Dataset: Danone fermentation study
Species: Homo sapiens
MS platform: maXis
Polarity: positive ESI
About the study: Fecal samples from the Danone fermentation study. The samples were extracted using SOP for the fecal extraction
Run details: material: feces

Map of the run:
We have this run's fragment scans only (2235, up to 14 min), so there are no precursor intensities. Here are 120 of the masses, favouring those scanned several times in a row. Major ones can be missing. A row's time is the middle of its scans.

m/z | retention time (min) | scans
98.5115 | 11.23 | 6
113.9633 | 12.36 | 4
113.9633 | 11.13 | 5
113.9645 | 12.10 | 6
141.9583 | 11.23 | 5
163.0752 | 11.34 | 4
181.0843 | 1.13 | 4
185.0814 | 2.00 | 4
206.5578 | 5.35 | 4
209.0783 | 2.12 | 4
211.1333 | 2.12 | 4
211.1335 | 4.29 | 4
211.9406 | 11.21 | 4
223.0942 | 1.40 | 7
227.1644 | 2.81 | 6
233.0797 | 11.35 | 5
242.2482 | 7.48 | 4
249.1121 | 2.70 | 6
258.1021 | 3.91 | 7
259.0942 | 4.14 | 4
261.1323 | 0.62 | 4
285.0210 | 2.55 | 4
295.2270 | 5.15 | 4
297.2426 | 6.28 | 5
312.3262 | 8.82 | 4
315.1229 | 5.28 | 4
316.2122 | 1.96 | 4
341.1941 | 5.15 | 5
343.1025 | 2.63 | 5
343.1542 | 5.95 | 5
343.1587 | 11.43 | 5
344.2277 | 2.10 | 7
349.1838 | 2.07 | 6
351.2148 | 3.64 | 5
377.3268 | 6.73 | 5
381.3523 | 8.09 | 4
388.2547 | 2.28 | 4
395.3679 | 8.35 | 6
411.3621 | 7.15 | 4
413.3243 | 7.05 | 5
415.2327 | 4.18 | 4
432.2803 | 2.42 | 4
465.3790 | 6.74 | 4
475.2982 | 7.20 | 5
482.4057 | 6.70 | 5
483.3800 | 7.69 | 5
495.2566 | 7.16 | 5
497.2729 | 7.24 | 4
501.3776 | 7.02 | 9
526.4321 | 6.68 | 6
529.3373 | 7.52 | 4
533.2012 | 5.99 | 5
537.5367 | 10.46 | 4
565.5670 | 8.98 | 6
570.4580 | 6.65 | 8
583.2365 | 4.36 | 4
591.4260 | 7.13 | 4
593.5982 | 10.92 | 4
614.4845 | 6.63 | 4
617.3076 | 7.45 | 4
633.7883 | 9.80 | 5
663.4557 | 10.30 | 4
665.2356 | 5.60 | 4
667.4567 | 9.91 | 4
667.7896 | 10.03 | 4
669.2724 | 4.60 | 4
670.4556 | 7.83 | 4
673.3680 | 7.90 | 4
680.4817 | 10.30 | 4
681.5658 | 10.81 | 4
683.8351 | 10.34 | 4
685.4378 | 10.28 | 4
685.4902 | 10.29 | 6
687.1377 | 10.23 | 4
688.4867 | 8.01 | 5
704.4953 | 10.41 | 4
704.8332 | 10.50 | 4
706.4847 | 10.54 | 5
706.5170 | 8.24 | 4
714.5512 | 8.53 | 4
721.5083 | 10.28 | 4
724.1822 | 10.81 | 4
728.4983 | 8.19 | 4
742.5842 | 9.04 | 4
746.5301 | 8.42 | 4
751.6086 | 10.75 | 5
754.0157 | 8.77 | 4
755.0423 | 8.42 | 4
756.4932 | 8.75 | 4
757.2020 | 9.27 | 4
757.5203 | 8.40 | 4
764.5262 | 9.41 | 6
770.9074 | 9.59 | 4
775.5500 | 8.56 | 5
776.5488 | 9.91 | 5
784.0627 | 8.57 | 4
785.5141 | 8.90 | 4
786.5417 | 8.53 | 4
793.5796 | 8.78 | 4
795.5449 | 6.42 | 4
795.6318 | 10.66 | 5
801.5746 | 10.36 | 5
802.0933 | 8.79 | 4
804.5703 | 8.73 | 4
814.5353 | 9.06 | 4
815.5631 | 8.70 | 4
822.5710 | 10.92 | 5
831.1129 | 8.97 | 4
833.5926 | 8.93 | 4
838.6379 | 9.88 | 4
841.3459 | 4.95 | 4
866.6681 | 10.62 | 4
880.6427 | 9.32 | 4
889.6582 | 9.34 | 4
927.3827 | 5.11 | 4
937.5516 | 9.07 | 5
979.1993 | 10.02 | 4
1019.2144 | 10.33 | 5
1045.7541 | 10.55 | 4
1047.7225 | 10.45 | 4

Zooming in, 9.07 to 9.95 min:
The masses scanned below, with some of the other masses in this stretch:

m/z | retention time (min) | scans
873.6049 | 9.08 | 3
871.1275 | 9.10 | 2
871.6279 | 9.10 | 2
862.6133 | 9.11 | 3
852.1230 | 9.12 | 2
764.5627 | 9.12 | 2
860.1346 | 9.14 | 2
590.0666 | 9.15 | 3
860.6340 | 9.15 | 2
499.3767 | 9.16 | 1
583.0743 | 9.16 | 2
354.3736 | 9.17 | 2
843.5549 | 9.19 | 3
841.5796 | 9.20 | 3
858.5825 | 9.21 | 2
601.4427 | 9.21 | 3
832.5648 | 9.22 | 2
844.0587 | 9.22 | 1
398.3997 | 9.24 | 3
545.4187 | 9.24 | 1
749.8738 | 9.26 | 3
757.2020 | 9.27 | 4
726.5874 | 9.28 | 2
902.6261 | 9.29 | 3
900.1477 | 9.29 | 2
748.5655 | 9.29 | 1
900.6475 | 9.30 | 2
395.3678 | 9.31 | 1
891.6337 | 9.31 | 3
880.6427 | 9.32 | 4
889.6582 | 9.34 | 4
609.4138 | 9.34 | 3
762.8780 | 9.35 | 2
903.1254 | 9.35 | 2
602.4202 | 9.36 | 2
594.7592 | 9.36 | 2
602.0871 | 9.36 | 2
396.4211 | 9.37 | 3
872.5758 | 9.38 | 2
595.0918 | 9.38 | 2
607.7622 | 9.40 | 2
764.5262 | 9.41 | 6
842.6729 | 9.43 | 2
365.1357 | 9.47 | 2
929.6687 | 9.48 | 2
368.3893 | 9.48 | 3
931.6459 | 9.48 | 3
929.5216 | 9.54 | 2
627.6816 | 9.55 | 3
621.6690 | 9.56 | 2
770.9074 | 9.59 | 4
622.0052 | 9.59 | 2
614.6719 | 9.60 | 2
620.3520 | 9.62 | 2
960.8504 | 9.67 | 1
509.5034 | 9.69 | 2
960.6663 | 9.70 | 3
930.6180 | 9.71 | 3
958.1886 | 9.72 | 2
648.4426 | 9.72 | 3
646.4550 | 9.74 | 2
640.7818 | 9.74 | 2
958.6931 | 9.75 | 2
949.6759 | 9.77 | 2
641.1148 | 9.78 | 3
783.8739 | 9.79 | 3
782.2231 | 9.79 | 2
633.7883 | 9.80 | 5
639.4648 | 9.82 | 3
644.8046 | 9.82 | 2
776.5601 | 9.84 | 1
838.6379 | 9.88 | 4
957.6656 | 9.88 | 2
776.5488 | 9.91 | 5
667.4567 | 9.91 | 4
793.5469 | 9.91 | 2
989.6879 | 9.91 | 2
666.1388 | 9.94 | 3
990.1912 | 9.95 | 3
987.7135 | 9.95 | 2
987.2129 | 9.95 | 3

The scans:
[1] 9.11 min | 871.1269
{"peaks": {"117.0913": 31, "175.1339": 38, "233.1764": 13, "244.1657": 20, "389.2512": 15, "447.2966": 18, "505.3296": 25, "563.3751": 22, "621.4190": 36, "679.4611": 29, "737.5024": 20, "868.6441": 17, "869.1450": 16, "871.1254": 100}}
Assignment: Low-mass fragments fit 117.0913 C6H13O2+.

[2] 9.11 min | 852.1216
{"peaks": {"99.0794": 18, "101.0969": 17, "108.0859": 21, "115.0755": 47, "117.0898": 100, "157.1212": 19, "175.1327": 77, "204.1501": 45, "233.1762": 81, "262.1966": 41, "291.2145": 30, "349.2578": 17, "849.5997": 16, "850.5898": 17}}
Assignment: Low-mass fragments fit 115.0755 C6H11O2+, 101.0969 C6H13O+.

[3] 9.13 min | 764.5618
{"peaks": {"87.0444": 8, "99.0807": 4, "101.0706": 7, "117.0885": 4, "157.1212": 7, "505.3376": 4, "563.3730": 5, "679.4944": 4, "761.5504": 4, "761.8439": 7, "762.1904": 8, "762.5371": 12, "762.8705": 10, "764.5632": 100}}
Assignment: Composition C42H79NNaO9+; not identified further. This ion alone may not settle the call.

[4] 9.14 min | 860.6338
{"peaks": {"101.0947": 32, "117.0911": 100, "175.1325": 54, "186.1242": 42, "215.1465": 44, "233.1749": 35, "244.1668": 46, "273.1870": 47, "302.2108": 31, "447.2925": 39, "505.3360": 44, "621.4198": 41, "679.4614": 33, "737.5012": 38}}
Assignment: Low-mass fragments fit 117.0911 C6H13O2+.

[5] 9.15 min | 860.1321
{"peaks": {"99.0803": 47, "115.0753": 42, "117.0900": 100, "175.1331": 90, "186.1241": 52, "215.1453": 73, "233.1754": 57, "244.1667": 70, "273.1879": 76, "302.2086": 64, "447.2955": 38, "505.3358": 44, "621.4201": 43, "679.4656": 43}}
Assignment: Unknown.

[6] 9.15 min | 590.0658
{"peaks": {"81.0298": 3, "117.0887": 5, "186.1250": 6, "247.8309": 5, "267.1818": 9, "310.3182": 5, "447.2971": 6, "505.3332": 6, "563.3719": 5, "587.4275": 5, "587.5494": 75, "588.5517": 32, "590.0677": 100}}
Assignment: Likely inorganic or metal-containing ion.

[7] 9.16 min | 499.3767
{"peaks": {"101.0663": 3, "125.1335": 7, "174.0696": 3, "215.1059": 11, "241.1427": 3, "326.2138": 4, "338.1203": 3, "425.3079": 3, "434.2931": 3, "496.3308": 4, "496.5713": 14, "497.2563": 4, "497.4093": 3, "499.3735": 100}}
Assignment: Best ion formula, uncertain: C30H52NaO4+. This scan alone may not settle the call.

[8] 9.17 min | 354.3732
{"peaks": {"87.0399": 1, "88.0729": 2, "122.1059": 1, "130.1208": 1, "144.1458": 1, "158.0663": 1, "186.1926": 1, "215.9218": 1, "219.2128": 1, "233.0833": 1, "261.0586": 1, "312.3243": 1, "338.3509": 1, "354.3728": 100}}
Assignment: Best ion formula, uncertain: C23H48NO+. This scan alone may not settle the call.

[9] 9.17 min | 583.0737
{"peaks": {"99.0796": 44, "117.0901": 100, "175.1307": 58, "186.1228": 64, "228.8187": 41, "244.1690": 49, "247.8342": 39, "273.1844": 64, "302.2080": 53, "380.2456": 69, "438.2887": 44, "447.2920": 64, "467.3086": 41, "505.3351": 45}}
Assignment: Not annotated.

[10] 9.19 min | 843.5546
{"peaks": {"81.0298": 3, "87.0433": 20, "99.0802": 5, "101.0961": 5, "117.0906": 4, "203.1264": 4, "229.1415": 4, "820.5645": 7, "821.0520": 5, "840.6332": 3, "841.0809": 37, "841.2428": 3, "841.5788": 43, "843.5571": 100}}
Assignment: Low-mass fragments fit 101.0961 C6H13O+, 87.0433 C4H7O2+.

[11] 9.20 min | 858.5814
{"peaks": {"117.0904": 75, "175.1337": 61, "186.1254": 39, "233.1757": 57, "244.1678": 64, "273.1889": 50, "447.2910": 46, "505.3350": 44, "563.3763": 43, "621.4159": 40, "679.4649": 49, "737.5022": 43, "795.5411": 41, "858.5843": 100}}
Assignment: Unknown.

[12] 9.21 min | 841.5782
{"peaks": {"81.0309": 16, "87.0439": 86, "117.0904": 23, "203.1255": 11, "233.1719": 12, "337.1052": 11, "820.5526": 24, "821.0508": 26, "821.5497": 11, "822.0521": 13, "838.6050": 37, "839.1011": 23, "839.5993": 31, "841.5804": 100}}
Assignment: Low-mass fragments fit 87.0439 C4H7O2+.

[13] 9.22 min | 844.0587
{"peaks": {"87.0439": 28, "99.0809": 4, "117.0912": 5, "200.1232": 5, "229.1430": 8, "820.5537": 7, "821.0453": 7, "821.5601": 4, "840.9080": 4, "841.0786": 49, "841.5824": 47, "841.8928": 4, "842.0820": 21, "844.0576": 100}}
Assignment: Low-mass fragments fit 117.0912 C6H13O2+, 99.0809 C6H11O+, 87.0439 C4H7O2+.

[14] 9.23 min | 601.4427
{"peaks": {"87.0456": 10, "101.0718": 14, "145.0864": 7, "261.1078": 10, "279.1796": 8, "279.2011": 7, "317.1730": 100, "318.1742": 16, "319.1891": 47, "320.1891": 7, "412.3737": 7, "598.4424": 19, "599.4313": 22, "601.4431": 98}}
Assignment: Best ion formula, uncertain: C37H61O6+. This scan alone may not settle the call.
Peaks: 145.0864 = C7H13O3+ | 279.1796 = C13H27O6+ | 317.1730 = C19H25O4+ | 319.1891 = C19H27O4+ | 601.4431 = C37H61O6+ precursor

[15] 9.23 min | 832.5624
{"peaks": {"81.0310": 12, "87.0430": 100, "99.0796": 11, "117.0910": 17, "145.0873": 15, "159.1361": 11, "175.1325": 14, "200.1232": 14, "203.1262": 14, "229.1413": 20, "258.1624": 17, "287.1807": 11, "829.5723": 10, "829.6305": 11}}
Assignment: Low-mass fragments fit 117.0910 C6H13O2+, 87.0430 C4H7O2+.

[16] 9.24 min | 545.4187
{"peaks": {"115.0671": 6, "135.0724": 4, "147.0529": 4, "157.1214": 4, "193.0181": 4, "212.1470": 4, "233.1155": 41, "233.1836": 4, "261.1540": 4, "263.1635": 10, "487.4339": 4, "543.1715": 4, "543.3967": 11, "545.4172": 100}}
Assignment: Best ion formula, uncertain: C34H57O5+.

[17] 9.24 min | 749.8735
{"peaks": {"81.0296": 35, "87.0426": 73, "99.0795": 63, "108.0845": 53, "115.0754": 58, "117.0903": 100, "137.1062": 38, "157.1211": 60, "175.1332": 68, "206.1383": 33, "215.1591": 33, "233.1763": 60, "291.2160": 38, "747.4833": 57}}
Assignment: Low-mass fragments fit 137.1062 C8H13N2+, 115.0754 C6H11O2+.

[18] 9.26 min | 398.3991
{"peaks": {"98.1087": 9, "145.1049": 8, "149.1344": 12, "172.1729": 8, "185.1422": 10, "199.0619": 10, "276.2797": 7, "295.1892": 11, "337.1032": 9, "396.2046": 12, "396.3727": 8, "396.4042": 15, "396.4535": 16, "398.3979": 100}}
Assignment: Best ion formula, uncertain: C25H52NO2+.

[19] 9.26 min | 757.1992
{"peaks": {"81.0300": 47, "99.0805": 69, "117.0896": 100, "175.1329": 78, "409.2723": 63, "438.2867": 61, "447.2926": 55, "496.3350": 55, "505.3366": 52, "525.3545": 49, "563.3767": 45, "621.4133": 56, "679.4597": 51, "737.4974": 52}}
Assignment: Low-mass fragments fit 99.0805 C6H11O+.

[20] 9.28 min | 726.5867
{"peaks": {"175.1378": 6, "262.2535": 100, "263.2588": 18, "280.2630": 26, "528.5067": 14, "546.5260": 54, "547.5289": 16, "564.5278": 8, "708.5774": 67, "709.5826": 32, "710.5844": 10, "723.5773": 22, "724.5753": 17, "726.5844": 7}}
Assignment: A weak lead: HexCer 36:2;O2, C42H79NO8, [M+H]+.
Peaks: 262.2535 = C18H32N+ | 280.2630 = C18H34NO+ | 546.5260 = C36H68NO2+ (loss of C6H12O6) | 708.5774 = C42H78NO7+ (loss of H2O) | 726.5844 = C42H80NO8+ precursor

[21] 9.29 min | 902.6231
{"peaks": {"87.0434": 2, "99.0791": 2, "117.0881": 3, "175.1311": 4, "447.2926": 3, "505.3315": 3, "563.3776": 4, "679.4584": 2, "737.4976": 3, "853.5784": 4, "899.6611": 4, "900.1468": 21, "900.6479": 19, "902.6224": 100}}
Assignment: Low-mass fragments fit 87.0434 C4H7O2+.

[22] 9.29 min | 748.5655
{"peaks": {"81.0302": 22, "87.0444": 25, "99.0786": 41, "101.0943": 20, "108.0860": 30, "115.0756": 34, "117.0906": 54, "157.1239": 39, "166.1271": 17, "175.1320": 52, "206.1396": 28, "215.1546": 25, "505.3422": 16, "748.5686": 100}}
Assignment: Best ion formula, uncertain: C42H79NNaO8+. This ion alone may not settle the call.

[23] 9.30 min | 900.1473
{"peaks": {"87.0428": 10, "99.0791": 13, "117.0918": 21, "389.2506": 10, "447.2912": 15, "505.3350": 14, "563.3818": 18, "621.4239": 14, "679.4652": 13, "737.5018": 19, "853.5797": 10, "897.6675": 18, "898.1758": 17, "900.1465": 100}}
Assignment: Low-mass fragments fit 117.0918 C6H13O2+.

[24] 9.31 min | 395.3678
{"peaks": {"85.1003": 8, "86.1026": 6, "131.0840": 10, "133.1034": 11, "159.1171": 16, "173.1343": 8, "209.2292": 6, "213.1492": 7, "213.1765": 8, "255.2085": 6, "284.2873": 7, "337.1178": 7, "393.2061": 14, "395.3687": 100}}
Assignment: Best ion formula, uncertain: C29H47+. This scan alone may not settle the call.

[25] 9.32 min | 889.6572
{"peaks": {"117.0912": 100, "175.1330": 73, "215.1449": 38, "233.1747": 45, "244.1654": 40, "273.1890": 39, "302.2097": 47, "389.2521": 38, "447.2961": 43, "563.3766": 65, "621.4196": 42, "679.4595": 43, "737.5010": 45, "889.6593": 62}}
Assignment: Low-mass fragments fit 117.0912 C6H13O2+.

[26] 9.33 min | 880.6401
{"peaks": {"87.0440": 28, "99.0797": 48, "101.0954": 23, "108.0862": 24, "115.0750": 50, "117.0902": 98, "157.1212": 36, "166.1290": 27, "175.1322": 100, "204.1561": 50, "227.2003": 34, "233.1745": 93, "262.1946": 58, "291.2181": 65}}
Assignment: Low-mass fragments fit 87.0440 C4H7O2+.

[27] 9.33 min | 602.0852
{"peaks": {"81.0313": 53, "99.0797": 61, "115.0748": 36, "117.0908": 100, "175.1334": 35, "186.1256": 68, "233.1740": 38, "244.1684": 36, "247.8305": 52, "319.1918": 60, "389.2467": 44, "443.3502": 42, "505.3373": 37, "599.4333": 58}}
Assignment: Unknown.

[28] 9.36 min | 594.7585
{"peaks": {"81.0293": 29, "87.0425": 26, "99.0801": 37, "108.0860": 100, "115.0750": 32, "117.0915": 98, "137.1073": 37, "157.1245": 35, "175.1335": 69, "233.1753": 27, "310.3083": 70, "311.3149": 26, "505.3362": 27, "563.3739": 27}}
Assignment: Low-mass fragments fit 137.1073 C8H13N2+, 117.0915 C6H13O2+.

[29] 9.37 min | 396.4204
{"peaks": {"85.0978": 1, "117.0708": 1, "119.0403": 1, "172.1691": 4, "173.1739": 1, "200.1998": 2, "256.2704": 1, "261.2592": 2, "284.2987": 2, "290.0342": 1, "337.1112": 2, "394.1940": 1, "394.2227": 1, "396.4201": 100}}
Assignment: Best ion formula, uncertain: C26H54NO+.

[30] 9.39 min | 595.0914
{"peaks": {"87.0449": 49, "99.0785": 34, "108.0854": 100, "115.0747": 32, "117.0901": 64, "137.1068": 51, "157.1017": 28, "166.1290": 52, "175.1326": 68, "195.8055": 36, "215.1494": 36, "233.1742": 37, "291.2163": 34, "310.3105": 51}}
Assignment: Low-mass fragments fit 157.1017 C12H13+, 137.1068 C8H13N2+, 87.0449 C4H7O2+.

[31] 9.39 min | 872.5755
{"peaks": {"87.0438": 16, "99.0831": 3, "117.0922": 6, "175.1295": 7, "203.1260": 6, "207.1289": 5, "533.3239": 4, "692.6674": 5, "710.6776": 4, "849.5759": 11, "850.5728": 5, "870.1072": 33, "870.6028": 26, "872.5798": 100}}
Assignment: Low-mass fragments fit 87.0438 C4H7O2+.

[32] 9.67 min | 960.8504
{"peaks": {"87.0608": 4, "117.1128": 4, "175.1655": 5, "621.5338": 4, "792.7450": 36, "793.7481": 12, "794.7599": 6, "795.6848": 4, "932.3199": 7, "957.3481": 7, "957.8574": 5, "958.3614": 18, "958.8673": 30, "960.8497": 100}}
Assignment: Low-mass fragments fit 117.1128 C4H13N4+.

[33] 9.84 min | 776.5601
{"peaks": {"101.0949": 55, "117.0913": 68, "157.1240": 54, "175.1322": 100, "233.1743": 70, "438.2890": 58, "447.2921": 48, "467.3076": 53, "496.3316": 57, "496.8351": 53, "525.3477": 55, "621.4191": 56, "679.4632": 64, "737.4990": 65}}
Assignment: Low-mass fragments fit 117.0913 C6H13O2+.

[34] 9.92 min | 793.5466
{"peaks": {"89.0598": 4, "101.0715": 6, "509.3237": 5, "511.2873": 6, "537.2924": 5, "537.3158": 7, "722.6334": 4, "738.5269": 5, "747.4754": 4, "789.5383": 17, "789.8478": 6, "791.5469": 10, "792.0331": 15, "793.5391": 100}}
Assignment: Low-mass fragments fit 101.0715 C4H9N2O+, 89.0598 C4H9O2+. Possible markers: 89.0598 (polyethylene glycol unit).

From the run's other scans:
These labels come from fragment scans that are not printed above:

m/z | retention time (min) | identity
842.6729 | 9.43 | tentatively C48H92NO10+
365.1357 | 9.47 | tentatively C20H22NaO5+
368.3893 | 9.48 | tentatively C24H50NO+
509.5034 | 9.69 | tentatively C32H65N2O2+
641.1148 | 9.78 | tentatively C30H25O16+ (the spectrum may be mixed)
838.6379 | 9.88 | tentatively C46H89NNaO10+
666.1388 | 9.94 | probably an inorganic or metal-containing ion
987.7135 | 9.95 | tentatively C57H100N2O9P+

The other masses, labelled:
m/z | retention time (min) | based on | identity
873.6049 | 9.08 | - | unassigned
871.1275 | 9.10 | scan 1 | unassigned
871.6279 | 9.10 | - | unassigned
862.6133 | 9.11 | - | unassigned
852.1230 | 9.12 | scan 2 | unassigned
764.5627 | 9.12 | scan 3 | probably C42H79NNaO9+
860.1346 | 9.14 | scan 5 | unassigned
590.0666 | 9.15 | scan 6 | probably an inorganic or metal-containing ion
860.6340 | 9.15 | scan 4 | unassigned
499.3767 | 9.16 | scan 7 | tentatively C30H52NaO4+
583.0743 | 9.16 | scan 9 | unassigned
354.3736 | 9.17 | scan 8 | tentatively C23H48NO+
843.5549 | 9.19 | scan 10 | unassigned
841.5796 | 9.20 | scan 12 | unassigned
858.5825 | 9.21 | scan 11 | unassigned
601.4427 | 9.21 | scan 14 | tentatively C37H61O6+
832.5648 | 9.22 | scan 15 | unassigned
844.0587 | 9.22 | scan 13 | unassigned
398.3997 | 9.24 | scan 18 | tentatively C25H52NO2+
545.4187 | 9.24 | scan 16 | tentatively C34H57O5+
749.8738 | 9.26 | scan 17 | unassigned
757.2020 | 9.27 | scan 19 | unassigned
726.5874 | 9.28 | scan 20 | tentatively HexCer 36:2;O2, C42H79NO8 [M+H]+
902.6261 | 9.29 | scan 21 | unassigned
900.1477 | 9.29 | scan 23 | unassigned
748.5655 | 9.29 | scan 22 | tentatively C42H79NNaO8+
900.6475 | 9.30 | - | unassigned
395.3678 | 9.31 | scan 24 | tentatively C29H47+
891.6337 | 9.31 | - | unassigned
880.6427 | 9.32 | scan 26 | unassigned
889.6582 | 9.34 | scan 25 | unassigned
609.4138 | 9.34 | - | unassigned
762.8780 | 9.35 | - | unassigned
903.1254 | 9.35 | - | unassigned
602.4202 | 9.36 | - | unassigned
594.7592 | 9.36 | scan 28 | unassigned
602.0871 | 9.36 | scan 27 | unassigned
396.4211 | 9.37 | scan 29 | tentatively C26H54NO+
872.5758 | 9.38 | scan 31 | unassigned
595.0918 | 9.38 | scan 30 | unassigned
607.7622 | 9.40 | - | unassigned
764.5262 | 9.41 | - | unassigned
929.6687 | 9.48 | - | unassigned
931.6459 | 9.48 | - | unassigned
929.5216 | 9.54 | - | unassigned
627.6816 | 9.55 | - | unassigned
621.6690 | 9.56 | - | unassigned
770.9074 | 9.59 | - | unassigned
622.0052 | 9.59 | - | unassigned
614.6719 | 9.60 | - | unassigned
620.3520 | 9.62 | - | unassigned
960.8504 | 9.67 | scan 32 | unassigned
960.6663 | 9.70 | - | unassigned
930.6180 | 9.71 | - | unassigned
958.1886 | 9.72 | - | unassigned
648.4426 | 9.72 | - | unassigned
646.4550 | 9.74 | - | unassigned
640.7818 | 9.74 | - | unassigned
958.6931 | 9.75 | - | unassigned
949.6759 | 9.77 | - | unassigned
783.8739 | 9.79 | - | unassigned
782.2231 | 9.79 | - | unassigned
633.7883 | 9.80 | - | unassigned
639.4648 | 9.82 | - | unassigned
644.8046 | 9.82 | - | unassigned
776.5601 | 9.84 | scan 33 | unassigned
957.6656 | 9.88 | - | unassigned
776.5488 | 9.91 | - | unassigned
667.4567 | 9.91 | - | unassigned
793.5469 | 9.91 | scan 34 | unassigned
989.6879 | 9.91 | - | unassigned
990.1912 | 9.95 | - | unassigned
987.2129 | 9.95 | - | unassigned